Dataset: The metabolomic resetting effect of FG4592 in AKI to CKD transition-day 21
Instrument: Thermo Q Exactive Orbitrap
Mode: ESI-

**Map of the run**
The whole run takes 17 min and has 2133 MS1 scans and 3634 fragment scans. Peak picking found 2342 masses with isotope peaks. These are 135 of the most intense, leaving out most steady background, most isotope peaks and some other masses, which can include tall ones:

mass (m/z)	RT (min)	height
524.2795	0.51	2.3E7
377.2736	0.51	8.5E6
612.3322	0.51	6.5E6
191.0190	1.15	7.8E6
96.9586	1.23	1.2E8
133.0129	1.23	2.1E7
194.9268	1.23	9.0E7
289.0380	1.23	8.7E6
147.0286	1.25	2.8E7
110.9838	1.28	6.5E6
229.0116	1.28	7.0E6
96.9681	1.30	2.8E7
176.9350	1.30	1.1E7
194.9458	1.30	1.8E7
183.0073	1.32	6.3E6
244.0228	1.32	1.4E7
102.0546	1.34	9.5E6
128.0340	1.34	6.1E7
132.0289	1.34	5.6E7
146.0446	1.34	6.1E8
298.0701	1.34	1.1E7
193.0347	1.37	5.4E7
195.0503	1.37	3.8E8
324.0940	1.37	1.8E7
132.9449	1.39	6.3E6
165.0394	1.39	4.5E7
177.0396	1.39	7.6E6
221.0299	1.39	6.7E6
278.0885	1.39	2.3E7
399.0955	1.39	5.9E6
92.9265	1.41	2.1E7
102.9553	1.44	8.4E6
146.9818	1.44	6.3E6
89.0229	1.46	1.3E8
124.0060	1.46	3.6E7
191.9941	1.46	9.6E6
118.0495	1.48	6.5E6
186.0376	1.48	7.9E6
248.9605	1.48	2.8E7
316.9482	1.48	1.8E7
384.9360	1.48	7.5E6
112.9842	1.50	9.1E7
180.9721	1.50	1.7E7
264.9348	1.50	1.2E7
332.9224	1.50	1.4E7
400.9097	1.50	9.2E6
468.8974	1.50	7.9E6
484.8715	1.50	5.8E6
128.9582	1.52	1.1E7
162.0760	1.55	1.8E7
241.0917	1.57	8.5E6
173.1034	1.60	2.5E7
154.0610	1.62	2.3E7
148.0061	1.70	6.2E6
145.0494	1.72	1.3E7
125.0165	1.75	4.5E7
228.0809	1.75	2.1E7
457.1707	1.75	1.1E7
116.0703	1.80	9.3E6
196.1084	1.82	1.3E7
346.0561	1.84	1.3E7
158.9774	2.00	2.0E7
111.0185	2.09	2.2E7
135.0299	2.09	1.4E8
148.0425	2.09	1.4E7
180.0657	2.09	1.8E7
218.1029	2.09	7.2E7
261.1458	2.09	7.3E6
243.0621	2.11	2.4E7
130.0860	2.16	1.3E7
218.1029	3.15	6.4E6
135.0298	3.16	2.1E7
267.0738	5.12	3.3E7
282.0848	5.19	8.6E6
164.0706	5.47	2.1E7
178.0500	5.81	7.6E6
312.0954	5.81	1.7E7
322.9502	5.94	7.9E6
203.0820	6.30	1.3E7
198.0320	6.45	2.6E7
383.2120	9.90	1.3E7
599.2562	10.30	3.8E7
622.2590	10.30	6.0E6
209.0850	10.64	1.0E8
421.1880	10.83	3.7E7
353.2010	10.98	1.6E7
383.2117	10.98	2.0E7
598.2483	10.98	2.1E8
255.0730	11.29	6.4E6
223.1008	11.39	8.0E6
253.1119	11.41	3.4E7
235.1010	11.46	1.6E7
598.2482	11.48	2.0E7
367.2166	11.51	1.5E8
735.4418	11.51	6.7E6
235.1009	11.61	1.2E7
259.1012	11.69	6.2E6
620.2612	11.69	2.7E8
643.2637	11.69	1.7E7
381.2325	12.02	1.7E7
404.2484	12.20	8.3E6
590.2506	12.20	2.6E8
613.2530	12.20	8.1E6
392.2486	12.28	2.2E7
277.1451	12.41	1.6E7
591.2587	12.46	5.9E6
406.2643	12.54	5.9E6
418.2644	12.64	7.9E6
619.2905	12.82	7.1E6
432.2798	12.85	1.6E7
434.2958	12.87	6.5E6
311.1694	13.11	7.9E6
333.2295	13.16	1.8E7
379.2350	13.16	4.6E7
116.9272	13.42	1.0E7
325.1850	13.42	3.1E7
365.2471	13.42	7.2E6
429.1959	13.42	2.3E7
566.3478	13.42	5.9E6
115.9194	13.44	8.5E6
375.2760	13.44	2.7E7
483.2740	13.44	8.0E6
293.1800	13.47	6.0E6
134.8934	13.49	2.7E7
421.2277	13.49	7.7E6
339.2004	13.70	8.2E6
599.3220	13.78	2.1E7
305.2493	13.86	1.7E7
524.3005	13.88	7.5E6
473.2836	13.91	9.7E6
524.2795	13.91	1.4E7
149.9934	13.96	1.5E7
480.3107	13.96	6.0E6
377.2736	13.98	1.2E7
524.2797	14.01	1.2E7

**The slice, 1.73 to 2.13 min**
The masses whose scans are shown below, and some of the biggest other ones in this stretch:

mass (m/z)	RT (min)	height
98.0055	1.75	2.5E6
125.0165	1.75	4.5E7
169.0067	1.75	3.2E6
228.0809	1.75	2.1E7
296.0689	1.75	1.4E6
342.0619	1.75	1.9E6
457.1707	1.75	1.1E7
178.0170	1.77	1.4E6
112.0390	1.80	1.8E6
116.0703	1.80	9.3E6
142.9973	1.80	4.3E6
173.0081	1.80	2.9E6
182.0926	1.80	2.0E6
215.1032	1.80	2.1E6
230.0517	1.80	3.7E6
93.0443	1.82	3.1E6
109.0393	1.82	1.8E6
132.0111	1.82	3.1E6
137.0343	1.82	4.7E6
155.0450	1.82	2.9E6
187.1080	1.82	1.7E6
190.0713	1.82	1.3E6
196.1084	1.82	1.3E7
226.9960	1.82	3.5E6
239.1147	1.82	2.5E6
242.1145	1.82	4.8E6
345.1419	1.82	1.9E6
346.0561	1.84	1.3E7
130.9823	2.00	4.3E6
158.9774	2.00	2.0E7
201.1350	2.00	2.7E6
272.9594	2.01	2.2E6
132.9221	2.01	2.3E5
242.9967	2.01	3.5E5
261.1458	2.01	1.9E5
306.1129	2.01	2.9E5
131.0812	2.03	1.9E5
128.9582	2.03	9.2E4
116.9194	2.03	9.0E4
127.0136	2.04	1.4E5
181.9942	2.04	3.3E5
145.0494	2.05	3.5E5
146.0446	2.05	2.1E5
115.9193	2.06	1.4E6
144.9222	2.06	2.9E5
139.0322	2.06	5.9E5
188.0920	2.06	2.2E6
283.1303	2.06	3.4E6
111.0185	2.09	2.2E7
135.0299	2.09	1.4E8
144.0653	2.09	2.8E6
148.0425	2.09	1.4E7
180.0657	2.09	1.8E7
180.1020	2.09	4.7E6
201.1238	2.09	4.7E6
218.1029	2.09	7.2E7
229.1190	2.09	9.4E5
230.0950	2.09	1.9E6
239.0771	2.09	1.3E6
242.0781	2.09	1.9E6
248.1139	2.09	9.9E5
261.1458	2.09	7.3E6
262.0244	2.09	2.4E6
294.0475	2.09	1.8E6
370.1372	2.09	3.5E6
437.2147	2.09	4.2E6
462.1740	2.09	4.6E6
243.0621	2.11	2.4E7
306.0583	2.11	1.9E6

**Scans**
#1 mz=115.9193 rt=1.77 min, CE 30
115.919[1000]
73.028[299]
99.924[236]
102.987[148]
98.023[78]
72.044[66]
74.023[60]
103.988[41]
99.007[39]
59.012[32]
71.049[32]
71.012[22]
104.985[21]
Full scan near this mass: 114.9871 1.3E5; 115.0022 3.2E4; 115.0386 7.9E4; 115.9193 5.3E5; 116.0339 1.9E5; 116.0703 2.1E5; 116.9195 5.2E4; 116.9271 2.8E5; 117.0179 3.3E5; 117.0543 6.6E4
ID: No confident match or formula.

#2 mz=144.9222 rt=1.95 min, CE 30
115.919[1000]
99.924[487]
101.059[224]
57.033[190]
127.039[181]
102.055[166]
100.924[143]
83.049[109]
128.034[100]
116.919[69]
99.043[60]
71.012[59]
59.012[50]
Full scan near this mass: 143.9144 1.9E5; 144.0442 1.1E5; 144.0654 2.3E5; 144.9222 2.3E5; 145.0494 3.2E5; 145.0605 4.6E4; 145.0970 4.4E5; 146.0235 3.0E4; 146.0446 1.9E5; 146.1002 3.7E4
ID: No confident match or formula. The spectrum may be mixed.

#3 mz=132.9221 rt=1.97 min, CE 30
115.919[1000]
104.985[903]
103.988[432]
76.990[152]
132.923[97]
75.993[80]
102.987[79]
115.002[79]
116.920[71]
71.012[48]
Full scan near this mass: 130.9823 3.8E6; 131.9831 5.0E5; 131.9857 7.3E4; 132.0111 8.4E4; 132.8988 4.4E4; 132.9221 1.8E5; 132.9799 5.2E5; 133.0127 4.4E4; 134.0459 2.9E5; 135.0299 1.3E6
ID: Reads as inorganic or metal-containing ion. (p = 0.80) The spectrum may be mixed.

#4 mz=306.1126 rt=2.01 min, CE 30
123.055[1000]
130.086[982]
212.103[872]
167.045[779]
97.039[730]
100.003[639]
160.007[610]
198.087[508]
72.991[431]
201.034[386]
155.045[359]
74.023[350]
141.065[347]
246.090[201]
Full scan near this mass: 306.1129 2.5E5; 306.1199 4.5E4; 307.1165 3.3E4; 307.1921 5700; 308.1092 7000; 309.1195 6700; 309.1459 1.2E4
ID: Losses from the precursor: C2H4O2 to 246.090. Small ions: 100.003 C3H2NO3-, 74.023 C2H4NO2-, 72.991 C2HO3-. Tentative formulas, best first: C11H20N3O5S-, score 0.25.

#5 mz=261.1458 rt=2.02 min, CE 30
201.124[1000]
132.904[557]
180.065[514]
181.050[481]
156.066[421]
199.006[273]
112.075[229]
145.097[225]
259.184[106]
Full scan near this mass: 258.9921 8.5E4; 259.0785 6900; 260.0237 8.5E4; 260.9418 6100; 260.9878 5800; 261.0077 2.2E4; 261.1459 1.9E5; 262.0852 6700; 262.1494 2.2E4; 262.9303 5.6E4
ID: Best ion formula, uncertain: C11H21N2O5-. Another ion of the same compound would help confirm this. (p = 0.56).
Peaks: 201.124 C9H17N2O3- loss of C2H4O2; 180.065 C9H10NO3-; 156.066 C7H10NO3- loss of C4H11NO2; 145.097 C6H13N2O2- loss of C5H8O3; 112.075 C6H10NO- loss of C5H11NO4

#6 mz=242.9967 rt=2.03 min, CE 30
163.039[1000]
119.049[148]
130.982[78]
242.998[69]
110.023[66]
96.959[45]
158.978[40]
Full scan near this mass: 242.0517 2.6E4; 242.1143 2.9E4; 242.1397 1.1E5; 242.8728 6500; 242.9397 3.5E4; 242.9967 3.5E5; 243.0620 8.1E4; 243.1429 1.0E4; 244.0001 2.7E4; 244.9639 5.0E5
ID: C9H7O6S-; most likely C9H8O6S as [M-H]-. No structure assigned. (p = 0.98). Likely class: Cinnamic acids and derivatives.
Peaks: 163.039 C9H7O3- loss of SO3; 119.049 C8H7O- loss of CO5S; 96.959 HO4S- loss of C9H6O2

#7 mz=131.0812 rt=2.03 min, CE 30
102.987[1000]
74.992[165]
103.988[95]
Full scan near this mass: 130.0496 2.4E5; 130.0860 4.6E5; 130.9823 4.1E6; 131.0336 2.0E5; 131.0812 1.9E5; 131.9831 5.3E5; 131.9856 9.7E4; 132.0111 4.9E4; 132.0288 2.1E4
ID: Composition C5H11N2O2-; not identified further. A better scan would help confirm this. Much of the strong signal is not assigned to this ion. The spectrum may be mixed.

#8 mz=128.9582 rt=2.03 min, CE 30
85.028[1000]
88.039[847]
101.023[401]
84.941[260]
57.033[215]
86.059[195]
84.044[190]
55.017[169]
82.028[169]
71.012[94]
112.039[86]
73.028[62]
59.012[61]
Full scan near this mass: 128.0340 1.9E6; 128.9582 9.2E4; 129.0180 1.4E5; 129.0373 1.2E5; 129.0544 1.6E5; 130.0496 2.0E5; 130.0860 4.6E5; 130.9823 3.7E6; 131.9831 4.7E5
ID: Not annotated. The spectrum may be mixed.

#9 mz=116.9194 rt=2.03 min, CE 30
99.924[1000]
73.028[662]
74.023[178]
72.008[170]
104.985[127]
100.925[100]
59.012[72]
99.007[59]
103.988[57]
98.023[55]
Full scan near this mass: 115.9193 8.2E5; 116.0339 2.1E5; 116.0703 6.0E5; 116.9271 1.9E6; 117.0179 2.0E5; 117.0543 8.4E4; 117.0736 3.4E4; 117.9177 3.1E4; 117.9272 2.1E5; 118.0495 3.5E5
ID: No confident match or formula. The spectrum may be mixed.

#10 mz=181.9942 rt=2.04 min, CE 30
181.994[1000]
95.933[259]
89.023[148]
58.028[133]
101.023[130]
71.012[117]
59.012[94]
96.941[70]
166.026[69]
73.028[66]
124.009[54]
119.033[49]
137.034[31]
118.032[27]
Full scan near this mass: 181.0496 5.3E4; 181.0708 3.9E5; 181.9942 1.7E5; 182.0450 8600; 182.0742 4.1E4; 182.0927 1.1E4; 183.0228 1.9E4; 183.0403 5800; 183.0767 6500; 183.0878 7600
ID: Tentatively O=S(O)(=S)N1CCOCC1 (C4H9NO3S2, [M-H]-). (p = 0.53).
Chance of each structure for C4H9NO3S2 [M-H]-: O=S(O)(=S)N1CCOCC1: 53%; something else: 47%
Peaks: 181.994 C4H8NO3S2- precursor; 118.032 C4H8NOS- loss of O2S; 101.023 C4H5O3- loss of H3NS2; 96.941 HO2S2- loss of C4H7NO; 89.023 C3H5O3- loss of CH3NS2; 73.028 C3H5O2- loss of CH3NOS2; 71.012 C3H3O2- loss of CH5NOS2; 59.012 C2H3O2- loss of C2H5NOS2; 58.028 C2H4NO- loss of C2H4O2S2

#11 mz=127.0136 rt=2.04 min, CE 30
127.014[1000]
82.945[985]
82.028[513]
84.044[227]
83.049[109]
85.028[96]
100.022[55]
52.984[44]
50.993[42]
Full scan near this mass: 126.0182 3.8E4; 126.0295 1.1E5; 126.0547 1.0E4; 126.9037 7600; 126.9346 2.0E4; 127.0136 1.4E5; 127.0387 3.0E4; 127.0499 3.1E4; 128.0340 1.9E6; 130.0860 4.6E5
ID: Best ion formula, uncertain: C4H3N2O3-. Possibly formed in the source.

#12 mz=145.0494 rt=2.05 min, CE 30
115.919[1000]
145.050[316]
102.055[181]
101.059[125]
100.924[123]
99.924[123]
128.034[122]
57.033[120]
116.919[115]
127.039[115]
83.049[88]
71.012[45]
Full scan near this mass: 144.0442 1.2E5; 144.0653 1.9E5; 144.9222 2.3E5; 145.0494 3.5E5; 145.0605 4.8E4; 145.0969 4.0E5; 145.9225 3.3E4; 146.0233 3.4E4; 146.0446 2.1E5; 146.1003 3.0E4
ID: Best ion formula, uncertain: C6H9O4-. The spectrum may be mixed.

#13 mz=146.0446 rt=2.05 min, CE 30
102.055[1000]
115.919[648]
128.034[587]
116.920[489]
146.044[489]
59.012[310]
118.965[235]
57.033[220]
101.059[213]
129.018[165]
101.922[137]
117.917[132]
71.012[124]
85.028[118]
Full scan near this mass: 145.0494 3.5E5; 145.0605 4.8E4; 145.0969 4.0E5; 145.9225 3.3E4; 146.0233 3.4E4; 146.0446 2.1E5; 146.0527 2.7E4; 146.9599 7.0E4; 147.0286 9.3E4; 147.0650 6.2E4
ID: C5H8NO4-; most likely C5H9NO4 as [M-H]-. No structure assigned. (p = 0.84).
Chance of each structure for C5H9NO4 [M-H]-: glutamic acid, NC(CCC(=O)O)C(=O)O: 39%; 2-Oxo-4-hydroxy-5-aminovalerate, NCC(O)CC(=O)C(=O)O: 7%; 3-Aminopentanedioic acid, NC(CC(=O)O)CC(=O)O: 6%; something else: 48%
Peaks: 146.044 C5H8NO4- precursor; 129.018 C5H5O4- loss of NH3; 128.034 C5H6NO3- loss of H2O; 102.055 C4H8NO2- loss of CO2; 85.028 C4H5O2- loss of CH3NO2; 71.012 C3H3O2- loss of C2H5NO2; 59.012 C2H3O2- loss of C3H5NO2; 57.033 C3H5O- loss of C2H3NO3

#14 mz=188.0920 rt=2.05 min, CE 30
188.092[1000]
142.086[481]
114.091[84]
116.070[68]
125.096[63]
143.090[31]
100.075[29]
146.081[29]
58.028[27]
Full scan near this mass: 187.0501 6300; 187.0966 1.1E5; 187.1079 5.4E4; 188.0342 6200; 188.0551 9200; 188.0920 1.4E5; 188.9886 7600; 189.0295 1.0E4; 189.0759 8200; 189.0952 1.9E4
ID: Composition C8H14NO4-; not identified further. (p = 1.00).
Peaks: 188.092 C8H14NO4- precursor; 146.081 C6H12NO3- loss of C2H2O; 142.086 C7H12NO2- loss of CH2O2; 116.070 C5H10NO2- loss of C3H4O2; 114.091 C6H12NO- loss of C2H2O3; 100.075 C5H10NO- loss of C3H4O3; 58.028 C2H4NO- loss of C6H10O3

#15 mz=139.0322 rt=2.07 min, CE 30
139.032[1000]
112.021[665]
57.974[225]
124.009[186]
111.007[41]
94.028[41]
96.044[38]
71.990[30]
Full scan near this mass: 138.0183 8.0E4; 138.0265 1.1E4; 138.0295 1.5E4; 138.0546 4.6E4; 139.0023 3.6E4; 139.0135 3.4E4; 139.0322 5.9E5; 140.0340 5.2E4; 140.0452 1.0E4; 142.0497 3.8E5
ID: Best ion formula, uncertain: C6H5N2O2-. What was isolated is the M+2 isotope of that ion.

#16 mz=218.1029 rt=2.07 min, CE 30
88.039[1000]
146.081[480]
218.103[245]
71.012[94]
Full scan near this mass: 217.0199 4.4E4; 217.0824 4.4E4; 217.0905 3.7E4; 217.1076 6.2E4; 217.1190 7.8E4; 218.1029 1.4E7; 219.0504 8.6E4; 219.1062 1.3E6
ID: Composition C9H16NO5-; not identified further. (p = 1.00). Likely class: Organooxygen compounds.
Peaks: 218.103 C9H16NO5- precursor; 146.081 C6H12NO3- loss of C3H4O2; 88.039 C3H6NO2- loss of C6H10O3; 71.012 C3H3O2- loss of C6H13NO3

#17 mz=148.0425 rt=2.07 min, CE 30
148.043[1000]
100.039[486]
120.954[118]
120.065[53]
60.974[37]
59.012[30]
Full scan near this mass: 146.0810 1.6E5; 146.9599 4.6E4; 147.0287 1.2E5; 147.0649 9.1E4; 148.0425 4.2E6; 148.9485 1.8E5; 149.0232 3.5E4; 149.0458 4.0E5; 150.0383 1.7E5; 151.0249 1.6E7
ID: C5H10NO2S-; most likely C5H11NO2S as [M-H]-. No structure assigned. (p = 0.88).
Peaks: 148.043 C5H10NO2S- precursor; 100.039 C4H6NO2- loss of CH4S; 60.974 CHOS- loss of C4H9NO; 59.012 C2H3O2- loss of C3H7NS

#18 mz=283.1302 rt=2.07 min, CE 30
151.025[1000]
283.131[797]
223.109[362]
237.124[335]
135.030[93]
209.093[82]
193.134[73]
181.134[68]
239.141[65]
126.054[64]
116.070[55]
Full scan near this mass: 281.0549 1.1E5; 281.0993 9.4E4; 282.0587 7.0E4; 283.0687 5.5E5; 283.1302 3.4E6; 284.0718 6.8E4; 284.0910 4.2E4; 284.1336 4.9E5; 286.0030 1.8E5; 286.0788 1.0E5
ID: Losses from the precursor: CH2O2 to 237.124, C2H4O2 to 223.109. Small ions: 116.070 C5H10NO2-.

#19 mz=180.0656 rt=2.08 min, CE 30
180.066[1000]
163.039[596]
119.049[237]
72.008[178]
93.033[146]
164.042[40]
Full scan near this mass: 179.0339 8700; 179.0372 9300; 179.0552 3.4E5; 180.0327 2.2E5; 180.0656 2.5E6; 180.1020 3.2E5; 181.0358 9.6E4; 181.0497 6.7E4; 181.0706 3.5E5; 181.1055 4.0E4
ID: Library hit: Tyrosine; C9H11NO3; [M-H]-; NC(Cc1ccc(O)cc1)C(=O)O. Class: Carboxylic acids and derivatives.
Peaks: 180.066 C9H10NO3- precursor; 163.039 C9H7O3- loss of NH3; 119.049 C8H7O- loss of CH3NO2; 93.033 C6H5O- loss of C3H5NO2; 72.008 C2H2NO2- loss of C7H8O

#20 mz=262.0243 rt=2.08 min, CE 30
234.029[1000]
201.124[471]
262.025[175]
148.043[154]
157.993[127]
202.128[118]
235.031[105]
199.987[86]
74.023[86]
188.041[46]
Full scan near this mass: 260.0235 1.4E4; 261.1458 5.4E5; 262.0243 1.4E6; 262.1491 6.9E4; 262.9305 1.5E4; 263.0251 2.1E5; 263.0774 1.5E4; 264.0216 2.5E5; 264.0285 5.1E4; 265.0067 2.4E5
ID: Losses from the precursor: CO to 234.029. Small ions: 74.023 C2H4NO2-.

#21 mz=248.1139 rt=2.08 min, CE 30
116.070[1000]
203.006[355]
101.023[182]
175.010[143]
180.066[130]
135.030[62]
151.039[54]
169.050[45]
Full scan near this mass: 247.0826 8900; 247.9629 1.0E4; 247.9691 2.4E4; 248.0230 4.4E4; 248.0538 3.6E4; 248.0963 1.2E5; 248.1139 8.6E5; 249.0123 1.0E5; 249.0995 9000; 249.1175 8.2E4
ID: Composition C10H18NO6-; not identified further. (p = 0.99). Likely class: Carboxylic acids and derivatives.
Peaks: 180.066 C9H10NO3-; 169.050 C8H9O4-; 151.039 C8H7O3-; 135.030 C4H7O5- loss of C6H11NO; 116.070 C5H10NO2- loss of C5H8O4; 101.023 C4H5O3- loss of C6H13NO3

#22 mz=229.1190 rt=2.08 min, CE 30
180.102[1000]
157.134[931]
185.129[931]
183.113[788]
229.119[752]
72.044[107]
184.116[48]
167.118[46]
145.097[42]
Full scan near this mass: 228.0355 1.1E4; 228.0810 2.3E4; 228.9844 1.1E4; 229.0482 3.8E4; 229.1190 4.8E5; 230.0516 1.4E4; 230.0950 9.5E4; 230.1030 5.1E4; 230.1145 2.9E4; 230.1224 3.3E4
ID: Formula only (level 4): ion C10H17N2O4-; adduct uncertain.
Peaks: 229.119 C10H17N2O4- precursor; 185.129 C9H17N2O2- loss of CO2; 183.113 C9H15N2O2- loss of CH2O2; 167.118 C9H15N2O- loss of CH2O3; 157.134 C8H17N2O- loss of C2O3; 145.097 C6H13N2O2- loss of C4H4O2; 72.044 C3H6NO- loss of C7H11NO3

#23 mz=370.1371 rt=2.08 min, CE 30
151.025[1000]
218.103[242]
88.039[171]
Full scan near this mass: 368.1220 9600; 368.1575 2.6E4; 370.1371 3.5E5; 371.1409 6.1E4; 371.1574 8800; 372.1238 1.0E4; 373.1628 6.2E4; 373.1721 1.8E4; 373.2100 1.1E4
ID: Small ions: 88.039 C3H6NO2-.

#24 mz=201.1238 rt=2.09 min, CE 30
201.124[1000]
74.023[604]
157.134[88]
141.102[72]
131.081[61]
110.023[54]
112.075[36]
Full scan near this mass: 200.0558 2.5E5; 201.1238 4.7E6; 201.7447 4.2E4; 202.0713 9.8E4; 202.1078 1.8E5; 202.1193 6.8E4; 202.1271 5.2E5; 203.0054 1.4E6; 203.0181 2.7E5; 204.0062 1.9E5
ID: Composition C9H17N2O3-; not identified further. (p = 0.99). Likely class: Carboxylic acids and derivatives.
Peaks: 201.124 C9H17N2O3- precursor; 157.134 C8H17N2O- loss of CO2; 141.102 C7H13N2O- loss of C2H4O2; 131.081 C5H11N2O2- loss of C4H6O; 112.075 C6H10NO- loss of C3H7NO2; 110.023 C5H4NO2-; 74.023 C2H4NO2- loss of C7H13NO

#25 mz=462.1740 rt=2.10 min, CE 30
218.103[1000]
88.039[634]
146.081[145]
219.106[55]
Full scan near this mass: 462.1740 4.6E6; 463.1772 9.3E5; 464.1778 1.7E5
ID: Small ions: 146.081 C6H12NO3-, 88.039 C3H6NO2-.

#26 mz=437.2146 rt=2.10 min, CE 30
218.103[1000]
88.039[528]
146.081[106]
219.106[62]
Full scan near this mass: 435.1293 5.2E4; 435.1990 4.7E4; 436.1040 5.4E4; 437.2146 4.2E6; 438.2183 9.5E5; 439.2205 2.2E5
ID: Composition C18H33N2O10-; not identified further. (p = 1.00). Likely class: Organooxygen compounds.
Peaks: 218.103 C9H16NO5-; 146.081 C6H12NO3-; 88.039 C3H6NO2-

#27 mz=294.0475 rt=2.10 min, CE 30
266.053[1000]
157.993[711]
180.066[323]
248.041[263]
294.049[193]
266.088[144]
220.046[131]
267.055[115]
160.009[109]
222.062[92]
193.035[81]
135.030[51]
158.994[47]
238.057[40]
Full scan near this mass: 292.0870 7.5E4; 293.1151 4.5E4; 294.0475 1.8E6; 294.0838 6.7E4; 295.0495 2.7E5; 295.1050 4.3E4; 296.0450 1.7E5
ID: Losses from the precursor: CO to 266.053, CH2O2 to 248.041, C2H2O3 to 220.046.

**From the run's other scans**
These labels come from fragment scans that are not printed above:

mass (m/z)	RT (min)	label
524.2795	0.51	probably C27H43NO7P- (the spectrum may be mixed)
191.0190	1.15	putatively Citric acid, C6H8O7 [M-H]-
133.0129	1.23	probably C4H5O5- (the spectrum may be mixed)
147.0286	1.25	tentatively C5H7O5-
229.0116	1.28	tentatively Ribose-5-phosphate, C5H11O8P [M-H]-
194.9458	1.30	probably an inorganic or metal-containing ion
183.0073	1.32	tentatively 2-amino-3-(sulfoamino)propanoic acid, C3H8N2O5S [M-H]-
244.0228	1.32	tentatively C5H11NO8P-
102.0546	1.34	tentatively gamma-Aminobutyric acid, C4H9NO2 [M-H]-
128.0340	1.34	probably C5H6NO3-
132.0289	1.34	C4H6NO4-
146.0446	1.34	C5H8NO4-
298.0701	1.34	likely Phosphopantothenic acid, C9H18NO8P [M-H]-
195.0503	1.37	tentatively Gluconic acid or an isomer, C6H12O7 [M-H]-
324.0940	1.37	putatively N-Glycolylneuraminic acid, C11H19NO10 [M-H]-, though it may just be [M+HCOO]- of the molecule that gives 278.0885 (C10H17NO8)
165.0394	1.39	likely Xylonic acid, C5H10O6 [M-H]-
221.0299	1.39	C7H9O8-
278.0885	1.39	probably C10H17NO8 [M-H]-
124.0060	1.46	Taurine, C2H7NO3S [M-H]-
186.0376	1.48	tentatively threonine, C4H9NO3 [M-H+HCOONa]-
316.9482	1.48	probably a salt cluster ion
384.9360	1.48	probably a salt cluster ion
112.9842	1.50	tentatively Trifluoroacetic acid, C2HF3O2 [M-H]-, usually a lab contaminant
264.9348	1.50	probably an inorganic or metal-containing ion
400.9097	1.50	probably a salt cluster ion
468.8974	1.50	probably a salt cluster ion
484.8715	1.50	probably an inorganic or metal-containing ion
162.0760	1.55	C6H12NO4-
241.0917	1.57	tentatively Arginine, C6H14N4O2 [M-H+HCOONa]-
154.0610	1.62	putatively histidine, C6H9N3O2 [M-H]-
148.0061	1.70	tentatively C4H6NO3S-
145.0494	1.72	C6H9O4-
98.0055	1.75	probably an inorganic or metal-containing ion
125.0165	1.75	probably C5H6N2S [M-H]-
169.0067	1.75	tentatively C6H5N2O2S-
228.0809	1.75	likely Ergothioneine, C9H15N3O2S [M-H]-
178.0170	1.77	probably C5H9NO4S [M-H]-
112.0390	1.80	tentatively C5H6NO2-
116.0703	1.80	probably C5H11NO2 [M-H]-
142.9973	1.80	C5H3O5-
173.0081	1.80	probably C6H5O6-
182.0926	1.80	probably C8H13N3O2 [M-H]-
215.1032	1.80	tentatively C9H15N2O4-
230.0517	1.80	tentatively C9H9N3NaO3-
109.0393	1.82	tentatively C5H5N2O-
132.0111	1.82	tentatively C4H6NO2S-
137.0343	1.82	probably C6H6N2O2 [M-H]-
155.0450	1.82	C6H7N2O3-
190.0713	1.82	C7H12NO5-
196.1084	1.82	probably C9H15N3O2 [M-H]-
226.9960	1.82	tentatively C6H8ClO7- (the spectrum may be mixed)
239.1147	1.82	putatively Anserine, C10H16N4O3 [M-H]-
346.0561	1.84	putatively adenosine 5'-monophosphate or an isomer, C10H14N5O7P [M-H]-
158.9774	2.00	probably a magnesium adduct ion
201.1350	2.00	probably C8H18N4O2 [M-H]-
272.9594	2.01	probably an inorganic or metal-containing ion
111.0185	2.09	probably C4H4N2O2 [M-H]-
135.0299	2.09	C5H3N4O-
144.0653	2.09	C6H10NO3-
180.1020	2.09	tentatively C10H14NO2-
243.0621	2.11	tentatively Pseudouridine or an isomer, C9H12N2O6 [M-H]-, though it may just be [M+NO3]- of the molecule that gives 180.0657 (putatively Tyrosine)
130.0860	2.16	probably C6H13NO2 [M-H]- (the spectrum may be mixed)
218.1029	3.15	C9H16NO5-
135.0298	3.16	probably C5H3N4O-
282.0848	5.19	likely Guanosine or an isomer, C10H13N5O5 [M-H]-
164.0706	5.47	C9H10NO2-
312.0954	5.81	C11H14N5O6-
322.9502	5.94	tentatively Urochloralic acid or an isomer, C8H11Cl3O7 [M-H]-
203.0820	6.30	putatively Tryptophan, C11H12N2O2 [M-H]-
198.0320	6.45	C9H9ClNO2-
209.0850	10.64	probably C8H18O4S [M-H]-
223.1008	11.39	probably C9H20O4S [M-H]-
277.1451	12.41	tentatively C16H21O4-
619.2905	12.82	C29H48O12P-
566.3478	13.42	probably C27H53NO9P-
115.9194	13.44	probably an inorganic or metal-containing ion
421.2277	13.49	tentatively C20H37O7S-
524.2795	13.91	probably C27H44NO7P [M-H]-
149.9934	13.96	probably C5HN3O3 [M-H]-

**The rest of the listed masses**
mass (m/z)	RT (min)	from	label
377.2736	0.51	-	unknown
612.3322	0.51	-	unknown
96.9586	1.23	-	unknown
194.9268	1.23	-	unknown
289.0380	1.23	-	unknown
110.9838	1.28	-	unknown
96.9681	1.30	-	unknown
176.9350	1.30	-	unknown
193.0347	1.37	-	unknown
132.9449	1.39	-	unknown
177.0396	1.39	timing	probably [M-H-H2O]- of the molecule that gives 195.0503 (tentatively Gluconic acid or an isomer)
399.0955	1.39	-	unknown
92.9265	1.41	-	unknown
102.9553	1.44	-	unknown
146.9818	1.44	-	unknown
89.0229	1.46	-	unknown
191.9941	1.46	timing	probably [M-H+HCOONa]- of the molecule that gives 124.0060 (Taurine)
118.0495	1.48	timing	probably [M-H]- of the molecule that gives 186.0376 (tentatively threonine)
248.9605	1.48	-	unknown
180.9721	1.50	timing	probably [M-H+HCOONa]- of the molecule that gives 112.9842 (tentatively Trifluoroacetic acid), usually a lab contaminant
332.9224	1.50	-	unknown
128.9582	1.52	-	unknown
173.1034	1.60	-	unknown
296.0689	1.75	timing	probably [M-H+HCOONa]- of the molecule that gives 228.0809 (likely Ergothioneine)
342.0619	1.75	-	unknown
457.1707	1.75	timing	probably [2M-H]- of the molecule that gives 228.0809 (likely Ergothioneine)
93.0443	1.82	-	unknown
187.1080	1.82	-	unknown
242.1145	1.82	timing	probably [M+HCOO]- of the molecule that gives 196.1084 (C9H15N3O2)
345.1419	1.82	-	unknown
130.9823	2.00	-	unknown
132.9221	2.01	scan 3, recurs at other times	probably an inorganic or metal-containing ion (perhaps background, or a peak's tail)
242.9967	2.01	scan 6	probably C9H8O6S [M-H]-
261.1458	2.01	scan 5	tentatively C11H21N2O5-
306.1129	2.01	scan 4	unknown
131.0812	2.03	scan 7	probably C5H11N2O2- (the spectrum may be mixed)
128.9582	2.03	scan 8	unknown
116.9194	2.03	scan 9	unknown
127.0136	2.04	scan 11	tentatively C4H3N2O3-
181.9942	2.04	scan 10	tentatively O=S(O)(=S)N1CCOCC1, C4H9NO3S2 [M-H]-
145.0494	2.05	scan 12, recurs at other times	tentatively C6H9O4- (the spectrum may be mixed) (perhaps background, or a peak's tail)
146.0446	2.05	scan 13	probably C5H9NO4 [M-H]-
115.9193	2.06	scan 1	unknown
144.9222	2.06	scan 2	unknown
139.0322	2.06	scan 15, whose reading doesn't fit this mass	unknown
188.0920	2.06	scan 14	C8H14NO4-
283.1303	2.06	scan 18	unknown
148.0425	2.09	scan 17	probably C5H11NO2S [M-H]-
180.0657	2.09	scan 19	putatively Tyrosine, C9H11NO3 [M-H]-
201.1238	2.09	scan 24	C9H17N2O3-
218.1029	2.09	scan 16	C9H16NO5-
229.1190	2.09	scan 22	C10H17N2O4-
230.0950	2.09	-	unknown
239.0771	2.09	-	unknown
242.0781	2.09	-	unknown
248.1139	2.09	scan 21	C10H18NO6-
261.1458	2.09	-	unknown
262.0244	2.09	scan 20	unknown
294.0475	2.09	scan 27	unknown
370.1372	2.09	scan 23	unknown
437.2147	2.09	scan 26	C18H33N2O10-
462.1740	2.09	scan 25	unknown
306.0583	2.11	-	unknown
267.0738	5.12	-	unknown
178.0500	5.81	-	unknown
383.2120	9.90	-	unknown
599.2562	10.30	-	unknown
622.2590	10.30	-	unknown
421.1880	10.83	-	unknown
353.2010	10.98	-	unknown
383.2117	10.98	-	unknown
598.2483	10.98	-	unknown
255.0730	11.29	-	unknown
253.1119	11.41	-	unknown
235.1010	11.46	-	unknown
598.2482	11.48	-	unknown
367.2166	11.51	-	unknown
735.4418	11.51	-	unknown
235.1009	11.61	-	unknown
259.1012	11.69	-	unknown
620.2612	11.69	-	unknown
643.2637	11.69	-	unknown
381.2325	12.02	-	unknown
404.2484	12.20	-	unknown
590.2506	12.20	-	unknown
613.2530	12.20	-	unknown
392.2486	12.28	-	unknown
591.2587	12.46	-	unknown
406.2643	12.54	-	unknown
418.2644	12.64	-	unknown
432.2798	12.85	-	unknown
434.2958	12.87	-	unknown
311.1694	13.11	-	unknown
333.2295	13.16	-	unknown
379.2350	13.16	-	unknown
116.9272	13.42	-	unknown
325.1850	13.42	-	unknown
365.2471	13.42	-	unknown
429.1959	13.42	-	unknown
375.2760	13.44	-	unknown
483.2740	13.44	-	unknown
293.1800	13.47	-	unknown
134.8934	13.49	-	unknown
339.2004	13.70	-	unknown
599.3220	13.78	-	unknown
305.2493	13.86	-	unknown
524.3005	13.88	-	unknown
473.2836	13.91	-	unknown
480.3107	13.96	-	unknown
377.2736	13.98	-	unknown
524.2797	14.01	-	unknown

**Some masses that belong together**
- At 1.37 min, 2 masses probably come from one molecule, tentatively Gluconic acid or an isomer (C6H12O7): 195.0503 [M-H]- and 177.0396 [M-H-H2O]-.
- At 1.46 min, 2 masses probably come from one molecule, Taurine (C2H7NO3S): 124.0060 [M-H]- and 191.9941 [M-H+HCOONa]-.
- At 1.48 min, 2 masses probably come from one molecule, tentatively threonine (C4H9NO3): 186.0376 [M-H+HCOONa]- and 118.0495 [M-H]-.
- At 1.50 min, 2 masses probably come from one molecule, tentatively Trifluoroacetic acid (C2HF3O2), usually a lab contaminant: 112.9842 [M-H]- and 180.9721 [M-H+HCOONa]-.
- At 1.75 min, 3 masses probably come from one molecule, likely Ergothioneine (C9H15N3O2S): 228.0809 [M-H]-, 296.0689 [M-H+HCOONa]- and 457.1707 [2M-H]-.
- At 1.82 min, 2 masses probably come from one molecule, C9H15N3O2: 196.1084 [M-H]- and 242.1145 [M+HCOO]-.